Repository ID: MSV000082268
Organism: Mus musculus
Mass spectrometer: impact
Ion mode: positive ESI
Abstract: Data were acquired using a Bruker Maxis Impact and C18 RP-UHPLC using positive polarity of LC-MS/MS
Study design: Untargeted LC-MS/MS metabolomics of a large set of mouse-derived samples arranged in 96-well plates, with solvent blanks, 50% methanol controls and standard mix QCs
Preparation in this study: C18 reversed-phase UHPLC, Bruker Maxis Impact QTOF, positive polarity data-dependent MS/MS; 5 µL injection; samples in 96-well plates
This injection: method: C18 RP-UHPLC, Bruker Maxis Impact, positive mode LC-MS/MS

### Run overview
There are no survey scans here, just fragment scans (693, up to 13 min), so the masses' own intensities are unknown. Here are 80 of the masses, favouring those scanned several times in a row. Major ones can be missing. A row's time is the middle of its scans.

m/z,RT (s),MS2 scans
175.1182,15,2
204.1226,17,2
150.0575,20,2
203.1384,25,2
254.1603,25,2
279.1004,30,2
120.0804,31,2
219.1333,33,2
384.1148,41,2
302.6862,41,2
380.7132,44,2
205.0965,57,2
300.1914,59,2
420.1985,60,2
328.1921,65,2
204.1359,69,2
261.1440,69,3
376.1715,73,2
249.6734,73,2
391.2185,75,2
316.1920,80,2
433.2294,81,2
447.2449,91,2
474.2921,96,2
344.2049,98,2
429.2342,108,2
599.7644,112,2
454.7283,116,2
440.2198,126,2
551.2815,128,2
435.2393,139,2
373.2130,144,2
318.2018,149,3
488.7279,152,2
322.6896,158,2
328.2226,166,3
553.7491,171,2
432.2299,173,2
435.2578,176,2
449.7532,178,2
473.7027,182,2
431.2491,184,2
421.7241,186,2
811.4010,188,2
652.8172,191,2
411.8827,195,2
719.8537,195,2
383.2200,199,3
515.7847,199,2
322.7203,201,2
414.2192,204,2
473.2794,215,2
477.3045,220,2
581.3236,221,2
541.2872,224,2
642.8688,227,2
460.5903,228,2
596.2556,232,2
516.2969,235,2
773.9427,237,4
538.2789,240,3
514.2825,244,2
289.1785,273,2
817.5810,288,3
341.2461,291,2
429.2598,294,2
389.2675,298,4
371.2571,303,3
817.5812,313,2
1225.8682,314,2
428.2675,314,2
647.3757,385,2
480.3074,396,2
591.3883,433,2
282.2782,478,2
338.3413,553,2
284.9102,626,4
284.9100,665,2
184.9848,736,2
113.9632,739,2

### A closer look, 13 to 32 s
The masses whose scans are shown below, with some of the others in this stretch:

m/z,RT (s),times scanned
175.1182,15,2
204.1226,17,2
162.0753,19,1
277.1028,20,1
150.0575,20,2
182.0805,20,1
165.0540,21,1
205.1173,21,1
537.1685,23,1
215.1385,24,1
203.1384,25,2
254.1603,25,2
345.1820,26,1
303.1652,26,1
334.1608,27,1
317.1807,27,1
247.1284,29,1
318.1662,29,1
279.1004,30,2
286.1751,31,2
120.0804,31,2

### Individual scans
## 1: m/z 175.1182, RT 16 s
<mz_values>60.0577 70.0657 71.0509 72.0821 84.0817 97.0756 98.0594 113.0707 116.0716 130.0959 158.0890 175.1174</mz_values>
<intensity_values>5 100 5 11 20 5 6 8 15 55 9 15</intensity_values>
Best ion formula, uncertain: C6H15N4O2+. This spectrum alone may not be enough to confirm it. (p = 0.66).
Assigned peaks:
  130.0959 = C5H12N3O+ (loss of CH3NO)
  113.0707 = C5H9N2O+ (loss of CH6N2O)
  98.0594 = C5H8NO+ (loss of CH7N3O)
  97.0756 = C5H9N2+ (loss of CH6N2O2)
  70.0657 = C4H8N+
Possible structures for C6H14N4O2 [M+H]+ (probability):
  0.53 Arginine, NC(N)=NCCCC(N)C(=O)O
  0.47 other

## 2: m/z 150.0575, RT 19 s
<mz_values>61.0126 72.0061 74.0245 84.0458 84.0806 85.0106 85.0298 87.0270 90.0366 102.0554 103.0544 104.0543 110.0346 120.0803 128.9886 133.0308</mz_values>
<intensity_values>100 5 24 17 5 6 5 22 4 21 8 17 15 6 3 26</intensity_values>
Best ion formula, uncertain: C5H12NO2S+. This scan alone may not settle the call.

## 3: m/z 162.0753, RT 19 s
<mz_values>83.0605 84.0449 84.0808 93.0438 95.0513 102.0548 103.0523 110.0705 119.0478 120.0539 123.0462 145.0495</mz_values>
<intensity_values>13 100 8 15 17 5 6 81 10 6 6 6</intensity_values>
C6H12NO4+; most likely C6H11NO4 as [M+H]+. No structure assigned. Some main peaks are unassigned, so the spectrum may be mixed.

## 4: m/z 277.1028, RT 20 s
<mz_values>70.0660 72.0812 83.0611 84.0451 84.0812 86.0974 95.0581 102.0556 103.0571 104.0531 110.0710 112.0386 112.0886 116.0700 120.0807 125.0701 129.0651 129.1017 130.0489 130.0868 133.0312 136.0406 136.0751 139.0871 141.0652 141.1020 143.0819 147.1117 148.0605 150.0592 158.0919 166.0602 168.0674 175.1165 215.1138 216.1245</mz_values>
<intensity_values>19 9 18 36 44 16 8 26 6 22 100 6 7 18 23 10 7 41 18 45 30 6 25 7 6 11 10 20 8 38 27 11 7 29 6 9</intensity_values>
Composition C10H17N2O7+; not identified further. This scan alone may not settle the call.

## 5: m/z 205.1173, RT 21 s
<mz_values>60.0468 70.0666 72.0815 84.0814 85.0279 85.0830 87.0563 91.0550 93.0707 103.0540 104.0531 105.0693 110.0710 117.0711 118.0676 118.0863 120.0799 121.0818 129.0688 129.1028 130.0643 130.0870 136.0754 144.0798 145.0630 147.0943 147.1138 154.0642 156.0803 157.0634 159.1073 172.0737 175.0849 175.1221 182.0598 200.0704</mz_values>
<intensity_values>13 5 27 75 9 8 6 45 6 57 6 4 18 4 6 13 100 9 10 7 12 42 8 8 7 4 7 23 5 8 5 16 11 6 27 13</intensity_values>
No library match. Formula: undetermined. Low-mass fragments fit 118.0863 C5H12NO2+, 85.0279 C4H5O2+.

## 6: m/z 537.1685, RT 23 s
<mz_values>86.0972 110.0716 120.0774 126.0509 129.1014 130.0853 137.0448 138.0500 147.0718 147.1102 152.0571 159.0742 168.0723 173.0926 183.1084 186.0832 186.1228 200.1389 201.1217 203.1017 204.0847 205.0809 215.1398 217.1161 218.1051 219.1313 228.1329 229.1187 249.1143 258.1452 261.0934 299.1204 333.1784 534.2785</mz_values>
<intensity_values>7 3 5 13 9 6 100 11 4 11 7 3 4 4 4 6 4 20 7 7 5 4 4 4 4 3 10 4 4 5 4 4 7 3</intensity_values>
Best ion formula, uncertain: C20H25N8O10+. (p = 0.56).
Assigned peaks:
  258.1452 = C12H16N7+
  229.1187 = C11H13N6+
  228.1329 = C10H18N3O3+
  204.0847 = C8H14NO5+
  203.1017 = C8H15N2O4+
  201.1217 = C9H17N2O3+
  200.1389 = C9H18N3O2+
  137.0448 = C5H5N4O+
  130.0853 = C6H12NO2+

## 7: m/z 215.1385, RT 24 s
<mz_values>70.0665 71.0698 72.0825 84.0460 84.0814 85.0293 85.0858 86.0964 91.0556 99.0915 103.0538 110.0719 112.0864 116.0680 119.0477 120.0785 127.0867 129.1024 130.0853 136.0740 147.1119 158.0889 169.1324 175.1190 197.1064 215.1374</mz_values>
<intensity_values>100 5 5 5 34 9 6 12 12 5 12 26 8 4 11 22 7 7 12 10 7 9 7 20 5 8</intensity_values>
C10H19N2O3+; most likely C10H18N2O3 as [M+H]+. No structure assigned.

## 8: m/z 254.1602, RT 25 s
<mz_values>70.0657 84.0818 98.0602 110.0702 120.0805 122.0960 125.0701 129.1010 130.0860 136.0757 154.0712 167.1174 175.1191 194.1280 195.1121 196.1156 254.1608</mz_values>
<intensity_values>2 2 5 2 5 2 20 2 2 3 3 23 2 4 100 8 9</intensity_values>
Tentatively Verpacamide A, NC(N)=NCCCC1NC(=O)C2CCCN2C1=O or a related isomer (C11H19N5O2, [M+H]+). (p = 0.67).
Assigned peaks:
  254.1608 = C11H20N5O2+ (precursor)
  195.1121 = C10H15N2O2+ (loss of CH5N3)
  167.1174 = C9H15N2O+ (loss of C2H5N3O)
  125.0701 = C6H9N2O+
  98.0602 = C5H8NO+

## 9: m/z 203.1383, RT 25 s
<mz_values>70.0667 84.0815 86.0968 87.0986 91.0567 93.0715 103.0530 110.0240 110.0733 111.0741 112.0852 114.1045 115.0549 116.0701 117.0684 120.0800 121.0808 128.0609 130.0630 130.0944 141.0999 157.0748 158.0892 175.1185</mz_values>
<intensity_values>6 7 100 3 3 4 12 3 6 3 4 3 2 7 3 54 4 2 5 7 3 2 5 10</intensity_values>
C9H19N2O3+; most likely C9H18N2O3 as [M+H]+. No structure assigned. (p = 0.84). Likely class: Carboxylic acids and derivatives.
Assigned peaks:
  116.0701 = C5H10NO2+ (loss of C4H9NO)
  103.0530 = C8H7+
  86.0968 = C5H12N+

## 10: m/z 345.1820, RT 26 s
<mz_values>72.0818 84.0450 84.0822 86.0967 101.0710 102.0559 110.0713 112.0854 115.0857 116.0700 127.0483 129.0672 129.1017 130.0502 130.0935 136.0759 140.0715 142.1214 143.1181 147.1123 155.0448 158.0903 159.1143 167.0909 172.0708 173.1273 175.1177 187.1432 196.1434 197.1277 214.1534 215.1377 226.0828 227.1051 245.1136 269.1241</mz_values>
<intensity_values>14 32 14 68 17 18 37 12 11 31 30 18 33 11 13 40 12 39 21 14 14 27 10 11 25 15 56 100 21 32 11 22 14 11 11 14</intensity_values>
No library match. Formula: undetermined. Low-mass fragments fit 116.0700 C5H10NO2+, 115.0857 C5H11N2O+, 101.0710 C4H9N2O+, 86.0967 C5H12N+. Commonly read as 86.0967 (leucine or isoleucine immonium), though other structures fit.

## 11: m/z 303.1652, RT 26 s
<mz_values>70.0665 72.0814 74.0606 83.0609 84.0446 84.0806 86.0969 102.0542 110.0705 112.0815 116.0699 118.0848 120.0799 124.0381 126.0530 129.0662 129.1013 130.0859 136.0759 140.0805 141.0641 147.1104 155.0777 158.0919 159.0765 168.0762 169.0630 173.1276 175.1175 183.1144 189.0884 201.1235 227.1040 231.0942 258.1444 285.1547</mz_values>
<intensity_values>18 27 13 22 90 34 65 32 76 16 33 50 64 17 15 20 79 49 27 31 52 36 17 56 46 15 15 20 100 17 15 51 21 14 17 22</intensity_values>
Tentatively Gln-Gly-Val, CC(C)C(NC(=O)CNC(=O)C(N)CCC(N)=O)C(=O)O or a related isomer (C12H22N4O5, [M+H]+). (p = 0.51).
Assigned peaks:
  285.1547 = C12H21N4O4+ (loss of H2O)
  258.1444 = C11H20N3O4+ (loss of CH3NO)
  189.0884 = C10H11N3O+•
  173.1276 = C8H17N2O2+
  169.0630 = C10H7N3+•
  168.0762 = C7H10N3O2+
  159.0765 = C6H11N2O3+
  158.0919 = C6H12N3O2+
  140.0805 = C6H10N3O+
  136.0759 = C8H10NO+
  130.0859 = C6H12NO2+
  129.0662 = C5H9N2O2+
  126.0530 = C4H6N4O+•
  124.0381 = C6H6NO2+
  118.0848 = C5H12NO2+
  116.0699 = C5H10NO2+
  110.0705 = C5H8N3+
  102.0542 = C4H8NO2+
  86.0969 = C5H12N+
  84.0806 = C5H10N+
  84.0446 = C4H6NO+
  83.0609 = C4H7N2+
  74.0606 = C3H8NO+
  72.0814 = C4H10N+

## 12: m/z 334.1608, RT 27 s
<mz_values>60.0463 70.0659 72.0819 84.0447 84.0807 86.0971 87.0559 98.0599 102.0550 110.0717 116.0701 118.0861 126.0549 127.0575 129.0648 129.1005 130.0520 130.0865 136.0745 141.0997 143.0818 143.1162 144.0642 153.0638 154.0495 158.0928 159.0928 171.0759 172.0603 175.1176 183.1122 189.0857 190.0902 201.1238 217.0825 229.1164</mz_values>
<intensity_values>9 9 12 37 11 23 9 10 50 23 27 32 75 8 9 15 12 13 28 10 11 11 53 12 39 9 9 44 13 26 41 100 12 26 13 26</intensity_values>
Tentatively Ser-Glu-Val, CC(C)C(NC(=O)C(CCC(=O)O)NC(=O)C(N)CO)C(=O)O or a related isomer (C13H23N3O7, [M+H]+). (p = 0.56).
Assigned peaks:
  229.1164 = C10H17N2O4+
  217.0825 = C11H11N3O2+•
  189.0857 = C7H13N2O4+
  183.1122 = C9H15N2O2+
  172.0603 = C7H10NO4+
  171.0759 = C7H11N2O3+
  154.0495 = C7H8NO3+
  144.0642 = C6H10NO3+
  143.1162 = C7H15N2O+
  136.0745 = C8H10NO+
  130.0865 = C6H12NO2+
  130.0520 = C8H6N2+•
  129.0648 = C5H9N2O2+
  126.0549 = C6H8NO2+
  118.0861 = C5H12NO2+
  116.0701 = C5H10NO2+
  102.0550 = C4H8NO2+
  98.0599 = C5H8NO+
  84.0807 = C5H10N+
  84.0447 = C4H6NO+

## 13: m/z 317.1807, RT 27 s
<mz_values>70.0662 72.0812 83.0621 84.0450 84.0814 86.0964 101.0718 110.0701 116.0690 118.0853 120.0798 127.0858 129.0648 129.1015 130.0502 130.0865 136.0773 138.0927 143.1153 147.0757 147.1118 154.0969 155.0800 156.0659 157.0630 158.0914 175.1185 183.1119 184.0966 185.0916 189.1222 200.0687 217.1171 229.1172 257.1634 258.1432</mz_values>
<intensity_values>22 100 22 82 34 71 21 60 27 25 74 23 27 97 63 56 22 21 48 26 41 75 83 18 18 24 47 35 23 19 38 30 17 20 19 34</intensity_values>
Tentatively Gln-Ala-Val, CC(NC(=O)C(N)CCC(N)=O)C(=O)NC(C(=O)O)C(C)C or a related isomer (C13H24N4O5, [M+H]+). (p = 0.54).
Assigned peaks:
  258.1432 = C11H20N3O4+ (loss of C2H5NO)
  229.1172 = C10H17N2O4+ (loss of C3H8N2O)
  217.1171 = C9H17N2O4+
  189.1222 = C8H17N2O3+
  185.0916 = C8H13N2O3+
  184.0966 = C9H14NO3+
  183.1119 = C9H15N2O2+
  158.0914 = C6H12N3O2+
  155.0800 = C7H11N2O2+
  154.0969 = C7H12N3O+
  147.0757 = C5H11N2O3+
  130.0865 = C6H12NO2+
  130.0502 = C5H8NO3+
  129.0648 = C5H9N2O2+
  127.0858 = C6H11N2O+
  118.0853 = C5H12NO2+
  110.0701 = C5H8N3+
  86.0964 = C5H12N+
  84.0450 = C4H6NO+
  72.0812 = C4H10N+

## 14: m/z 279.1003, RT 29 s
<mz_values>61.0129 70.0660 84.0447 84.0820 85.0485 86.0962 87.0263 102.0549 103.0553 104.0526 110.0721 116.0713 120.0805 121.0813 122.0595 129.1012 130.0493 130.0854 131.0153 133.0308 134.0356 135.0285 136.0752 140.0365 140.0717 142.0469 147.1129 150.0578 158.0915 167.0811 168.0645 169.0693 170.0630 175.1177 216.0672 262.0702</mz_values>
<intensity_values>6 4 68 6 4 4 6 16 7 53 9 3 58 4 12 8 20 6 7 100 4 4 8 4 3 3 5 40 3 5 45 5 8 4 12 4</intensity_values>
Likely gamma-Glutamylmethionine, CSCCC(NC(=O)CCC(N)C(=O)O)C(=O)O (C10H18N2O5S, [M+H]+). (p = 0.78).
Assigned peaks:
  216.0672 = C9H14NO3S+ (loss of CH5NO2)
  170.0630 = C8H12NOS+
  168.0645 = C8H10NO3+
  167.0811 = C8H11N2O2+
  150.0578 = C5H12NO2S+ (*NC(CCSC)C(=O)O)
  136.0752 = C8H10NO+
  133.0308 = C5H9O2S+ (*C(CCSC)C(=O)O)
  131.0153 = C5H7O2S+
  130.0854 = C6H12NO2+
  130.0493 = C5H8NO3+ (*C(=O)CCC(N)C(=O)O)
  122.0595 = C7H8NO+
  104.0526 = C4H10NS+
  102.0549 = C4H8NO2+ (*CCC(N)C(=O)O)
  87.0263 = C4H7S+
  86.0962 = C5H12N+
  84.0447 = C4H6NO+
Possible structures for C10H18N2O5S [M+H]+ (probability):
  0.78 gamma-Glutamylmethionine, CSCCC(NC(=O)CCC(N)C(=O)O)C(=O)O
  0.22 other

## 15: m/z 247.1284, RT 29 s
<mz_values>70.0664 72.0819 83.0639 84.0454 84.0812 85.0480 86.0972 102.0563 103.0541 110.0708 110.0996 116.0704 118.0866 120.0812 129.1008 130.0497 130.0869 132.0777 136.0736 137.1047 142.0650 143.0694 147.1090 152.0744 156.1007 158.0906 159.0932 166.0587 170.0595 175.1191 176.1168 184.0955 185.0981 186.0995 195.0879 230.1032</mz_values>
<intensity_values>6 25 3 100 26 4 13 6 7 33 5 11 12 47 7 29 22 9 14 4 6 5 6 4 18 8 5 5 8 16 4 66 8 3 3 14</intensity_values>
Composition C10H19N2O5+; not identified further. This scan alone may not settle the call.

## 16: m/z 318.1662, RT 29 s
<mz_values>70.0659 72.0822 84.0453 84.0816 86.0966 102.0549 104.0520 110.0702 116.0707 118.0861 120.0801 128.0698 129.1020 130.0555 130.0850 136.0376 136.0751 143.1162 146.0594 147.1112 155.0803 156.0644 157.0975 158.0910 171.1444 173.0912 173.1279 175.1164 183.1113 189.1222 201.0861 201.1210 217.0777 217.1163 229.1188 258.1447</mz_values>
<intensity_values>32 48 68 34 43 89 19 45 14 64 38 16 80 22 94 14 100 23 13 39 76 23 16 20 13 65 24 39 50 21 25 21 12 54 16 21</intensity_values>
C13H24N3O6+; most likely C13H23N3O6 as [M+H]+. No structure assigned. (p = 0.89).
Assigned peaks:
  229.1188 = C13H15N3O+•
  217.1163 = C9H17N2O4+
  201.0861 = C8H13N2O4+
  189.1222 = C8H17N2O3+
  183.1113 = C9H15N2O2+
  173.1279 = C8H17N2O2+
  173.0912 = C7H13N2O3+
  158.0910 = C6H12N3O2+
  156.0644 = C7H10NO3+
  155.0803 = C7H11N2O2+
  146.0594 = C9H8NO+
  143.1162 = C7H15N2O+
  136.0751 = C8H10NO+
  136.0376 = C7H6NO2+
  130.0850 = C6H12NO2+
  128.0698 = C6H10NO2+
  118.0861 = C5H12NO2+
  116.0707 = C5H10NO2+
  110.0702 = C5H8N3+
  102.0549 = C4H8NO2+
  86.0966 = C5H12N+
Possible structures for C13H23N3O6 [M+H]+ (probability):
  0.12 Glu-Ala-Val, CC(NC(=O)C(N)CCC(=O)O)C(=O)NC(C(=O)O)C(C)C
  0.03 Ala-Glu-Val, CC(N)C(=O)NC(CCC(=O)O)C(=O)NC(C(=O)O)C(C)C
  0.85 other

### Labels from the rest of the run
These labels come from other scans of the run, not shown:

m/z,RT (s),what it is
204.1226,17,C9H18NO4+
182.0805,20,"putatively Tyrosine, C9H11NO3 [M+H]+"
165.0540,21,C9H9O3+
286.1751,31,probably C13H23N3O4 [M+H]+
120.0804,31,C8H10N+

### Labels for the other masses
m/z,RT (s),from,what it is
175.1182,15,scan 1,tentatively C6H15N4O2+
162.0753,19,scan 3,probably C6H11NO4 [M+H]+ (the spectrum may be mixed)
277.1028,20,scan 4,probably C10H17N2O7+
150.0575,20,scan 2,tentatively C5H12NO2S+
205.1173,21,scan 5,unknown
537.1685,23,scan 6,tentatively C20H25N8O10+
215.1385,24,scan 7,probably C10H18N2O3 [M+H]+
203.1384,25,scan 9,probably C9H18N2O3 [M+H]+
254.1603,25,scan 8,"tentatively Verpacamide A or an isomer, C11H19N5O2 [M+H]+"
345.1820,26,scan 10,unknown
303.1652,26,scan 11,"tentatively Gln-Gly-Val or an isomer, C12H22N4O5 [M+H]+"
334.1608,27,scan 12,"tentatively Ser-Glu-Val or an isomer, C13H23N3O7 [M+H]+"
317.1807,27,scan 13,"tentatively Gln-Ala-Val or an isomer, C13H24N4O5 [M+H]+"
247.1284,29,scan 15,probably C10H19N2O5+
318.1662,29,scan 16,probably C13H23N3O6 [M+H]+
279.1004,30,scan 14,"likely gamma-Glutamylmethionine, C10H18N2O5S [M+H]+"